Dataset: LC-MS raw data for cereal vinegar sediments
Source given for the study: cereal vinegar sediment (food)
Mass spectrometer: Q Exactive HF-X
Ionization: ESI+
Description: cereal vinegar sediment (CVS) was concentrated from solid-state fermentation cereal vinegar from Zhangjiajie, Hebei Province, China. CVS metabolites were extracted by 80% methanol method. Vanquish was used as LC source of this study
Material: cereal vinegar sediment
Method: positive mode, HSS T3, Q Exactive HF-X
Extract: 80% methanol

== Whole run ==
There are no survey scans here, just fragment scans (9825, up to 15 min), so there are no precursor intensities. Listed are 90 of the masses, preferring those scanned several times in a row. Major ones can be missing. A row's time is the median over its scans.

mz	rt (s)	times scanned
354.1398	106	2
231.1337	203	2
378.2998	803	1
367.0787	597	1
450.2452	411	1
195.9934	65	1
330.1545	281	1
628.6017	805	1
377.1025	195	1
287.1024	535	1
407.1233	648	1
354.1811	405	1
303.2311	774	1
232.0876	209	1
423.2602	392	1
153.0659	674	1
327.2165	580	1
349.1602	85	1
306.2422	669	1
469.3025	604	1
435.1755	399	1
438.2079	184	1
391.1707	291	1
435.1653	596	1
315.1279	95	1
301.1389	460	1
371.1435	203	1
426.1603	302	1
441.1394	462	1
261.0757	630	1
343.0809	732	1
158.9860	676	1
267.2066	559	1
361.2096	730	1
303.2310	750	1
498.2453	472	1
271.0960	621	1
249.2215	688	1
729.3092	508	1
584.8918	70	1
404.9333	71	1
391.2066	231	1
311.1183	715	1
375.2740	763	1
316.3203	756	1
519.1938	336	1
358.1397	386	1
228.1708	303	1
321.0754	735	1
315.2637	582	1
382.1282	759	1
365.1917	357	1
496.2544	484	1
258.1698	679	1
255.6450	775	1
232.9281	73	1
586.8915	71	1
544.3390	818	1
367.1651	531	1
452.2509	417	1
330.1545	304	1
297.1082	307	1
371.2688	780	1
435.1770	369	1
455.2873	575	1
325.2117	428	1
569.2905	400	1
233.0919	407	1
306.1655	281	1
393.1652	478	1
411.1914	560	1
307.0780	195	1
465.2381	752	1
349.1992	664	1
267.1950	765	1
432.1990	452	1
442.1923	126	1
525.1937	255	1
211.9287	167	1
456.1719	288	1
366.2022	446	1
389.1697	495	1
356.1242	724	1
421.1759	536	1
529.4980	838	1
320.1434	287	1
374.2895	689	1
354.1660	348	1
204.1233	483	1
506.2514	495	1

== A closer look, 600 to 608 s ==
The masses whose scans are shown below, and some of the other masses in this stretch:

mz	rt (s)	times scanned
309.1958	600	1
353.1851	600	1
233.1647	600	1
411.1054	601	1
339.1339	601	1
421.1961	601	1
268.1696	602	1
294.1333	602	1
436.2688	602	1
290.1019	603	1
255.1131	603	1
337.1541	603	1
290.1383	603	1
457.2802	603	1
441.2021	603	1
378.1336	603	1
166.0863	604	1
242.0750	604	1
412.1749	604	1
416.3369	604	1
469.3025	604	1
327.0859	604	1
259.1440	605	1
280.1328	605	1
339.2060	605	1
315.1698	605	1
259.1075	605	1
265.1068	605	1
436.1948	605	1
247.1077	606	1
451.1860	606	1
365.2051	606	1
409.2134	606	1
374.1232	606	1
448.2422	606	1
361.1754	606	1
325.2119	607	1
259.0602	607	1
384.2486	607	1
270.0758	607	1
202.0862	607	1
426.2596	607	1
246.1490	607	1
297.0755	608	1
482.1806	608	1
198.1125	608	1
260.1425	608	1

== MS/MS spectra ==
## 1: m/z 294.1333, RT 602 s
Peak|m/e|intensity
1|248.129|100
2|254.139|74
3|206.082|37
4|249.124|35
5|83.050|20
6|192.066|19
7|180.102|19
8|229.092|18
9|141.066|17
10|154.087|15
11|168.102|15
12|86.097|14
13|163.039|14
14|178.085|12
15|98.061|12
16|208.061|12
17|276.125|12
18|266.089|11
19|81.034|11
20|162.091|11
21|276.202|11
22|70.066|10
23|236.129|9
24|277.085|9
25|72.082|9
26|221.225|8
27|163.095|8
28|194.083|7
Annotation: Ion formula C15H20NO5+; adduct and structure open. Estimated probability 1.00.
Assigned peaks: 276.125: C15H18NO4+ (loss of H2O); 248.129: C14H18NO3+ (loss of CH2O2); 236.129: C13H18NO3+ (loss of C2H2O2); 208.061: C10H10NO4+ (loss of C5H10O); 206.082: C11H12NO3+ (loss of C4H8O2); 194.083: C10H12NO3+; 192.066: C10H10NO3+; 180.102: C10H14NO2+; 168.102: C9H14NO2+; 163.039: C9H7O3+; 162.091: C10H12NO+; 154.087: C8H12NO2+; 98.061: C5H8NO+; 86.097: C5H12N+; 83.050: C5H7O+; 81.034: C5H5O+; 72.082: C4H10N+; 70.066: C4H8N+

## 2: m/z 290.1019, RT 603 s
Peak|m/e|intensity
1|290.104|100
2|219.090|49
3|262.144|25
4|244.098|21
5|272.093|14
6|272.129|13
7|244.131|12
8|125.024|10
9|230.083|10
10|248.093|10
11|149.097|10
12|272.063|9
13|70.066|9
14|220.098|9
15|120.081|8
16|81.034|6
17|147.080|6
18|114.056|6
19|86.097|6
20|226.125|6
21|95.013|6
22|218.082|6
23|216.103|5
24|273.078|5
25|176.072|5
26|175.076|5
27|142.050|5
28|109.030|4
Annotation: Ion formula C15H16NO5+; adduct and structure open. Estimated probability 0.97.
Assigned peaks: 290.104: C15H16NO5+ precursor; 272.093: C15H14NO4+ (loss of H2O); 248.093: C13H14NO4+ (loss of C2H2O); 244.098: C14H14NO3+ (loss of CH2O2); 230.083: C13H12NO3+ (loss of C2H4O2); 220.098: C12H14NO3+ (loss of C3H2O2); 219.090: C12H13NO3+•; 218.082: C12H12NO3+ (loss of C3H4O2); 216.103: C13H14NO2+ (loss of C2H2O3); 176.072: C10H10NO2+; 175.076: C11H11O2+; 149.097: C10H13O+; 147.080: C10H11O+; 142.050: C6H8NO3+; 125.024: C6H5O3+; 120.081: C8H10N+; 114.056: C5H8NO2+; 109.030: C6H5O2+; 95.013: C5H3O2+; 81.034: C5H5O+; 70.066: C4H8N+

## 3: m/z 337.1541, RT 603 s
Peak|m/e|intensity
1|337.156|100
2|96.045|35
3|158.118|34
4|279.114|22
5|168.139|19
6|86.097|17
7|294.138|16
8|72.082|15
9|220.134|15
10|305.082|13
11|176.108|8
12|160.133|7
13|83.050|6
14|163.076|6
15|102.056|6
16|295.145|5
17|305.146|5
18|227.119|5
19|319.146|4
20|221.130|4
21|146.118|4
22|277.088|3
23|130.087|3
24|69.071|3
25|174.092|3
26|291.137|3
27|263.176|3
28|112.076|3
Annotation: C20H21N2O3+; most likely C20H20N2O3 as [M+H]+. No structure assigned. Estimated probability 0.76.
Assigned peaks: 337.156: C20H21N2O3+ precursor; 319.146: C20H19N2O2+ (loss of H2O); 295.145: C18H19N2O2+ (loss of C2H2O); 294.138: C18H18N2O2+•; 279.114: C17H15N2O2+ (loss of C3H6O); 277.088: C18H13O3+ (loss of C2H8N2); 227.119: C14H15N2O+; 221.130: C12H17N2O2+; 176.108: C11H14NO+; 174.092: C11H12NO+; 163.076: C10H11O2+; 130.087: C6H12NO2+; 112.076: C6H10NO+; 102.056: C4H8NO2+; 96.045: C5H6NO+; 86.097: C5H12N+; 83.050: C5H7O+; 72.082: C4H10N+; 69.071: C5H9+

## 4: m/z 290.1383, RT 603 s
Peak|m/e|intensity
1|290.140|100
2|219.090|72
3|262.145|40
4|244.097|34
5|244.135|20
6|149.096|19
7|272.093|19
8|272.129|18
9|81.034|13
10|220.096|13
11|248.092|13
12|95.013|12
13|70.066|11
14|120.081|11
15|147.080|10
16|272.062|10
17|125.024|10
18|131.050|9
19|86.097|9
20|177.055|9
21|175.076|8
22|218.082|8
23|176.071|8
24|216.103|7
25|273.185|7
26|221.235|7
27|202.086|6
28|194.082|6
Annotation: Ion formula C16H20NO4+; adduct and structure open. Estimated probability 1.00.
Assigned peaks: 290.140: C16H20NO4+ precursor; 272.129: C16H18NO3+ (loss of H2O); 262.145: C15H20NO3+ (loss of CO); 248.092: C13H14NO4+ (loss of C3H6); 244.135: C15H18NO2+ (loss of CH2O2); 219.090: C12H13NO3+•; 218.082: C12H12NO3+ (loss of C4H8O); 216.103: C13H14NO2+ (loss of C3H6O2); 202.086: C12H12NO2+ (loss of C4H8O2); 194.082: C10H12NO3+ (loss of C6H8O); 177.055: C10H9O3+; 176.071: C10H10NO2+; 175.076: C11H11O2+; 149.096: C10H13O+; 147.080: C10H11O+; 131.050: C9H7O+; 125.024: C6H5O3+; 120.081: C8H10N+; 95.013: C5H3O2+; 86.097: C5H12N+; 81.034: C5H5O+; 70.066: C4H8N+

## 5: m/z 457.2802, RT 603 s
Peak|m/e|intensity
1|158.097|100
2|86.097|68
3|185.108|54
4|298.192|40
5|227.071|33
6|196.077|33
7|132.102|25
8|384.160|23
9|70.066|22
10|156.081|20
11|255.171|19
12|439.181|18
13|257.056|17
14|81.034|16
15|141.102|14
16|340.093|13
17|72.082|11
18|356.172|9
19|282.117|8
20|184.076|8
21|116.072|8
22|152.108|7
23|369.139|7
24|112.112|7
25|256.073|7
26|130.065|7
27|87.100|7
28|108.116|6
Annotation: Small ions: 158.097 C11H12N+, 156.081 C11H10N+, 152.108 C9H14NO+, 132.102 C6H14NO2+, 130.065 C9H8N+, 116.072 C5H10NO2+, 112.112 C7H14N+, 86.097 C5H12N+, 81.034 C5H5O+, 72.082 C4H10N+, 70.066 C4H8N+. Possible markers: 70.066 (proline immonium). Tentative formulas, best first: C25H37N4O4+, score 0.11. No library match.

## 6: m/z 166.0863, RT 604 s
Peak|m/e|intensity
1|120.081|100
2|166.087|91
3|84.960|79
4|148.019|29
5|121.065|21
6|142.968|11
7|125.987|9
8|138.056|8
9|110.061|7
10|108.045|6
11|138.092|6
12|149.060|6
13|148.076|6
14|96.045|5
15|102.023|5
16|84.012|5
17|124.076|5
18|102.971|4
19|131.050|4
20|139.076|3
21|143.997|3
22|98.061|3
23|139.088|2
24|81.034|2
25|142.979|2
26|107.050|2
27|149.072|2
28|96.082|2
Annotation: C9H12NO2+; most likely C9H11NO2 as [M+H]+. No structure assigned. Estimated probability 0.90.
Assigned peaks: 166.087: C9H12NO2+ precursor; 149.060: C9H9O2+ (loss of NH3); 148.076: C9H10NO+ (loss of H2O); 138.092: C8H12NO+ (loss of CO); 138.056: C7H8NO2+ (loss of C2H4); 124.076: C7H10NO+ (loss of C2H2O); 121.065: C8H9O+ (loss of CH3NO); 120.081: C8H10N+ (loss of CH2O2); 110.061: C6H8NO+ (loss of C3H4O); 108.045: C6H6NO+ (loss of C3H6O); 96.045: C5H6NO+ (loss of C4H6O)

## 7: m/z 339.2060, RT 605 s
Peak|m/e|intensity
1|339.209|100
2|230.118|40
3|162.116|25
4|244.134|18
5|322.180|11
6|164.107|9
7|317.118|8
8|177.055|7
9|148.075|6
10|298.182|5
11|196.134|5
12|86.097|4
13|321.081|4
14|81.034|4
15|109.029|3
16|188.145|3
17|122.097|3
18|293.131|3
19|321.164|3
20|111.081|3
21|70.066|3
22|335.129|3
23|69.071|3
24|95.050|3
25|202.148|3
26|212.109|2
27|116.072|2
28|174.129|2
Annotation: Best ion formula, uncertain: C21H27N2O2+. Estimated probability 0.84.
Assigned peaks: 339.209: C21H27N2O2+ precursor; 322.180: C21H24NO2+ (loss of NH3); 298.182: C19H24NO2+ (loss of C2H3N); 244.134: C15H18NO2+ (loss of C6H9N); 230.118: C14H16NO2+; 212.109: C14H14NO+; 196.134: C11H18NO2+; 188.145: C13H18N+; 174.129: C12H16N+; 164.107: C10H14NO+; 162.116: C10H14N2+•; 122.097: C8H12N+; 116.072: C5H10NO2+; 111.081: C7H11O+; 109.029: C6H5O2+; 95.050: C6H7O+; 86.097: C5H12N+; 81.034: C5H5O+; 70.066: C4H8N+; 69.071: C5H9+

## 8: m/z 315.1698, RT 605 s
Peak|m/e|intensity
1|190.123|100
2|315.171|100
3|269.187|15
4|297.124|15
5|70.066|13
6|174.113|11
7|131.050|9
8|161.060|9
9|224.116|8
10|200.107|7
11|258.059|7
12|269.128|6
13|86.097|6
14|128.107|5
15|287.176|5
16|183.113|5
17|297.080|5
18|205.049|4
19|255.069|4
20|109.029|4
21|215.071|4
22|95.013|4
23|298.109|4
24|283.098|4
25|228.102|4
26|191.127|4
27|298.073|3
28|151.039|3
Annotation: Best ion formula, uncertain: C18H23N2O3+. Estimated probability 0.84.
Assigned peaks: 315.171: C18H23N2O3+ precursor; 287.176: C17H23N2O2+ (loss of CO); 200.107: C13H14NO+; 190.123: C12H16NO+; 183.113: C9H15N2O2+; 174.113: C8H16NO3+; 161.060: C10H9O2+; 131.050: C9H7O+; 128.107: C7H14NO+; 109.029: C6H5O2+; 86.097: C5H12N+; 70.066: C4H8N+

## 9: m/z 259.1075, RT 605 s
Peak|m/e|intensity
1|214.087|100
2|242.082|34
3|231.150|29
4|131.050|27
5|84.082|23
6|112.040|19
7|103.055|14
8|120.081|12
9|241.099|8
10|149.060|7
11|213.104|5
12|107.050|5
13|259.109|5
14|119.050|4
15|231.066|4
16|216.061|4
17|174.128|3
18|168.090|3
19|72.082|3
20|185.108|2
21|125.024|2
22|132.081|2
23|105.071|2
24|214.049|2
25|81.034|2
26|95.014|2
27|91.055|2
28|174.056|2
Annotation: Ion formula C14H15N2O3+; adduct and structure open. Estimated probability 0.99.
Assigned peaks: 259.109: C14H15N2O3+ precursor; 242.082: C14H12NO3+ (loss of NH3); 241.099: C14H13N2O2+ (loss of H2O); 214.087: C13H12NO2+ (loss of CH3NO); 213.104: C13H13N2O+ (loss of CH2O2); 149.060: C9H9O2+; 131.050: C9H7O+; 120.081: C8H10N+; 119.050: C8H7O+; 112.040: C5H6NO2+; 107.050: C7H7O+; 103.055: C8H7+; 84.082: C5H10N+

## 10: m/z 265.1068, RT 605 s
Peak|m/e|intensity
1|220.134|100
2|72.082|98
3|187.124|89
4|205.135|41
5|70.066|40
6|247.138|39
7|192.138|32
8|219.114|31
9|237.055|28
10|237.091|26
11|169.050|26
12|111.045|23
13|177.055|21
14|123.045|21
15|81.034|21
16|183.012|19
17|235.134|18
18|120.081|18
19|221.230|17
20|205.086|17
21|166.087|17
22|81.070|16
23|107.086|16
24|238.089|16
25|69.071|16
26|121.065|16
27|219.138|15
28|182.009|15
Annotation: Mass differences fit C2H4O2 to 205.086. Small ions: 123.045 C7H7O2+, 121.065 C8H9O+, 120.081 C8H10N+, 111.045 C6H7O2+, 107.086 C8H11+, 81.070 C6H9+, 81.034 C5H5O+, 72.082 C4H10N+, 70.066 C4H8N+, 69.071 C5H9+. Possible markers: 120.081 (phenylalanine immonium), 70.066 (proline immonium). No confident formula. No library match.

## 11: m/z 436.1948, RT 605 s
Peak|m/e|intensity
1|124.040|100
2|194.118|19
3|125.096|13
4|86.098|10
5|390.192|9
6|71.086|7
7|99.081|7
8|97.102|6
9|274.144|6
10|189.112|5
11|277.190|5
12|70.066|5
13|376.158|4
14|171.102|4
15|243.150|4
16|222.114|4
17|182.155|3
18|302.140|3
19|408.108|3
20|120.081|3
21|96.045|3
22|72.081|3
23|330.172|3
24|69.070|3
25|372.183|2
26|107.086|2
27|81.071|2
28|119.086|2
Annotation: Small ions: 124.040 C6H6NO2+, 99.081 C6H11O+, 97.102 C7H13+, 71.086 C5H11+. No confident formula. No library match.

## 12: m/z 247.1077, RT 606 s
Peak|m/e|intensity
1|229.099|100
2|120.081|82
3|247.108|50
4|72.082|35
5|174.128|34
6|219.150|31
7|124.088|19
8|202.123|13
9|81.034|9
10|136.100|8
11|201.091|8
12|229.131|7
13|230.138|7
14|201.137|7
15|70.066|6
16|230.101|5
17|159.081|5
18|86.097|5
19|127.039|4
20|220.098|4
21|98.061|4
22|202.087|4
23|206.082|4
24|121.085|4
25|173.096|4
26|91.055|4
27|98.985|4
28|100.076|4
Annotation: Ion formula C13H15N2O3+; adduct and structure open. Estimated probability 0.99.
Assigned peaks: 247.108: C13H15N2O3+ precursor; 229.099: C13H13N2O2+ (loss of H2O); 220.098: C12H14NO3+ (loss of HCN); 206.082: C11H12NO3+ (loss of C2H3N); 202.087: C12H12NO2+ (loss of CH3NO); 173.096: C12H13O+ (loss of CH2N2O2); 159.081: C11H11O+ (loss of C2H4N2O2); 127.039: C6H7O3+; 120.081: C8H10N+; 98.061: C5H8NO+; 91.055: C7H7+; 81.034: C5H5O+; 72.082: C4H10N+; 70.066: C4H8N+

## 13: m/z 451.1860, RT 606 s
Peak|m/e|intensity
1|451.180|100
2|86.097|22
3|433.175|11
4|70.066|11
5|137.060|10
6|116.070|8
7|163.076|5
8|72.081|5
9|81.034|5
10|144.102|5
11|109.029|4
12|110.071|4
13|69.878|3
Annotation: Small ions: 144.102 C7H14NO2+, 110.071 C5H8N3+, 109.029 C6H5O2+, 86.097 C5H12N+, 81.034 C5H5O+, 72.081 C4H10N+, 70.066 C4H8N+. Possible markers: 110.071 (histidine immonium), 86.097 (leucine or isoleucine immonium), 70.066 (proline immonium). No confident formula. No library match.

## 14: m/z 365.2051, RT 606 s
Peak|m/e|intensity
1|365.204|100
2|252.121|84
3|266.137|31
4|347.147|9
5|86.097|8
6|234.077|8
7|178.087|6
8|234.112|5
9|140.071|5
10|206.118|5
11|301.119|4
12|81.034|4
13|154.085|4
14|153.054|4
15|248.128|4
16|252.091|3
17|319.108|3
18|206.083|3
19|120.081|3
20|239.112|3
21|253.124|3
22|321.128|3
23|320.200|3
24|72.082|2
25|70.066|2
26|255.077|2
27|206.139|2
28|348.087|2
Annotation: Small ions: 140.071 C7H10NO2+, 86.097 C5H12N+. No confident formula. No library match.

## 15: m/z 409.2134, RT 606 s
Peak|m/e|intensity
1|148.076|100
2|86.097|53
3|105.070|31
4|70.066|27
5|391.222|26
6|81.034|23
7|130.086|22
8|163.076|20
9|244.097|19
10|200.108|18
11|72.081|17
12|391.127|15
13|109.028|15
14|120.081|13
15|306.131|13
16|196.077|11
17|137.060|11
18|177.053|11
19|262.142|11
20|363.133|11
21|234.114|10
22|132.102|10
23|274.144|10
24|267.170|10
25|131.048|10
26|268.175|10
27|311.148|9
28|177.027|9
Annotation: Small ions: 132.102 C6H14NO2+, 120.081 C8H10N+, 105.070 C8H9+, 86.097 C5H12N+, 81.034 C5H5O+, 72.081 C4H10N+, 70.066 C4H8N+. Possible markers: 86.097 (leucine or isoleucine immonium), 70.066 (proline immonium). No confident formula. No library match.

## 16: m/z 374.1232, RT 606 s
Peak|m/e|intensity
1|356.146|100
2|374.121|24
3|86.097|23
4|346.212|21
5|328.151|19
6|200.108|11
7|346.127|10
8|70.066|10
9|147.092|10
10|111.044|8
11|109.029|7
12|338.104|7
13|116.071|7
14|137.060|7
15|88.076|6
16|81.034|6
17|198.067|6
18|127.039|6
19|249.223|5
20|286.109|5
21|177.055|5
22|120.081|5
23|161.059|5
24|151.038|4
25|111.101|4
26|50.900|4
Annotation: Small ions: 147.092 C9H11N2+, 127.039 C6H7O3+, 120.081 C8H10N+, 116.071 C5H10NO2+, 109.029 C6H5O2+, 88.076 C4H10NO+, 81.034 C5H5O+, 70.066 C4H8N+. No confident formula. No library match.

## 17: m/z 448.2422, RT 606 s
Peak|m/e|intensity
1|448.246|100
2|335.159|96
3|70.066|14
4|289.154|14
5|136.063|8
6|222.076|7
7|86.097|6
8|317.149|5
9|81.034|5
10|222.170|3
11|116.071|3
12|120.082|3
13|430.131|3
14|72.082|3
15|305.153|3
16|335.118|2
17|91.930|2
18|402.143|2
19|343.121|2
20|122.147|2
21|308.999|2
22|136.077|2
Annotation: Small ions: 136.063 C5H6N5+, 86.097 C5H12N+, 81.034 C5H5O+, 70.066 C4H8N+. No confident formula. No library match.

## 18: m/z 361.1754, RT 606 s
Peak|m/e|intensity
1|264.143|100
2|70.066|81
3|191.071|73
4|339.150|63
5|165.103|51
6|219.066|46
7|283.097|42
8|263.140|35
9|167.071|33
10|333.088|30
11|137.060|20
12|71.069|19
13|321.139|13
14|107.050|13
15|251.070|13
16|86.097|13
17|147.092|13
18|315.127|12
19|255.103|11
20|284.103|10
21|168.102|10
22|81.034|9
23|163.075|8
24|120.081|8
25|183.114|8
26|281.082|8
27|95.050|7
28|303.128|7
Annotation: Small ions: 167.071 C9H11O3+, 165.103 C9H13N2O+, 147.092 C9H11N2+, 120.081 C8H10N+, 107.050 C7H7O+, 95.050 C6H7O+, 86.097 C5H12N+, 81.034 C5H5O+, 70.066 C4H8N+. Possible markers: 70.066 (proline immonium). No confident formula. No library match.

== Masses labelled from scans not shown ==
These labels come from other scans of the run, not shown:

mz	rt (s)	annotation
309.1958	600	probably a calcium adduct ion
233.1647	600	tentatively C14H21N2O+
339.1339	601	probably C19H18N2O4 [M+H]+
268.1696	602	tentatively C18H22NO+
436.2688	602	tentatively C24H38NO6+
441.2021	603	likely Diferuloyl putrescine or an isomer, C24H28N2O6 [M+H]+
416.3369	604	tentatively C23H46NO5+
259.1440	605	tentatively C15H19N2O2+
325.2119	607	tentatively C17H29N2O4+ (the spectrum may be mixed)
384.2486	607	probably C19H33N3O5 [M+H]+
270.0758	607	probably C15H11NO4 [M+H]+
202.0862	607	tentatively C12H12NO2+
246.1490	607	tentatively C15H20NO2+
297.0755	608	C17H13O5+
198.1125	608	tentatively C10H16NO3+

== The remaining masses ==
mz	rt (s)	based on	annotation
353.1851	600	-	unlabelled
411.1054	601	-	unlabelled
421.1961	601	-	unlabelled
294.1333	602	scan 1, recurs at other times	C15H20NO5+ (perhaps background, or a peak's tail)
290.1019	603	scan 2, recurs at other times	C15H16NO5+ (perhaps background, or a peak's tail)
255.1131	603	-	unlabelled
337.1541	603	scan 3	probably C20H20N2O3 [M+H]+
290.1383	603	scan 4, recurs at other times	C16H20NO4+ (perhaps background, or a peak's tail)
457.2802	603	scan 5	unlabelled
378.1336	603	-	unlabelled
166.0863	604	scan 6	probably C9H11NO2 [M+H]+
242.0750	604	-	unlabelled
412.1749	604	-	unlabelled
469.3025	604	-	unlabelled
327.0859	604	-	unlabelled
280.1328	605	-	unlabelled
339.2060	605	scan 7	tentatively C21H27N2O2+
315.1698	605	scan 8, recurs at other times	tentatively C18H23N2O3+ (perhaps background, or a peak's tail)
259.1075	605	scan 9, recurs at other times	C14H15N2O3+ (perhaps background, or a peak's tail)
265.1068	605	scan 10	unlabelled
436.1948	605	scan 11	unlabelled
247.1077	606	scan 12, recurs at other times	C13H15N2O3+ (perhaps background, or a peak's tail)
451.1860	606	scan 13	unlabelled
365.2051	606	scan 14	unlabelled
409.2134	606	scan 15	unlabelled
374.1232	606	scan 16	unlabelled
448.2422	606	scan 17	unlabelled
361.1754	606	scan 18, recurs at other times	unlabelled (perhaps background, or a peak's tail)
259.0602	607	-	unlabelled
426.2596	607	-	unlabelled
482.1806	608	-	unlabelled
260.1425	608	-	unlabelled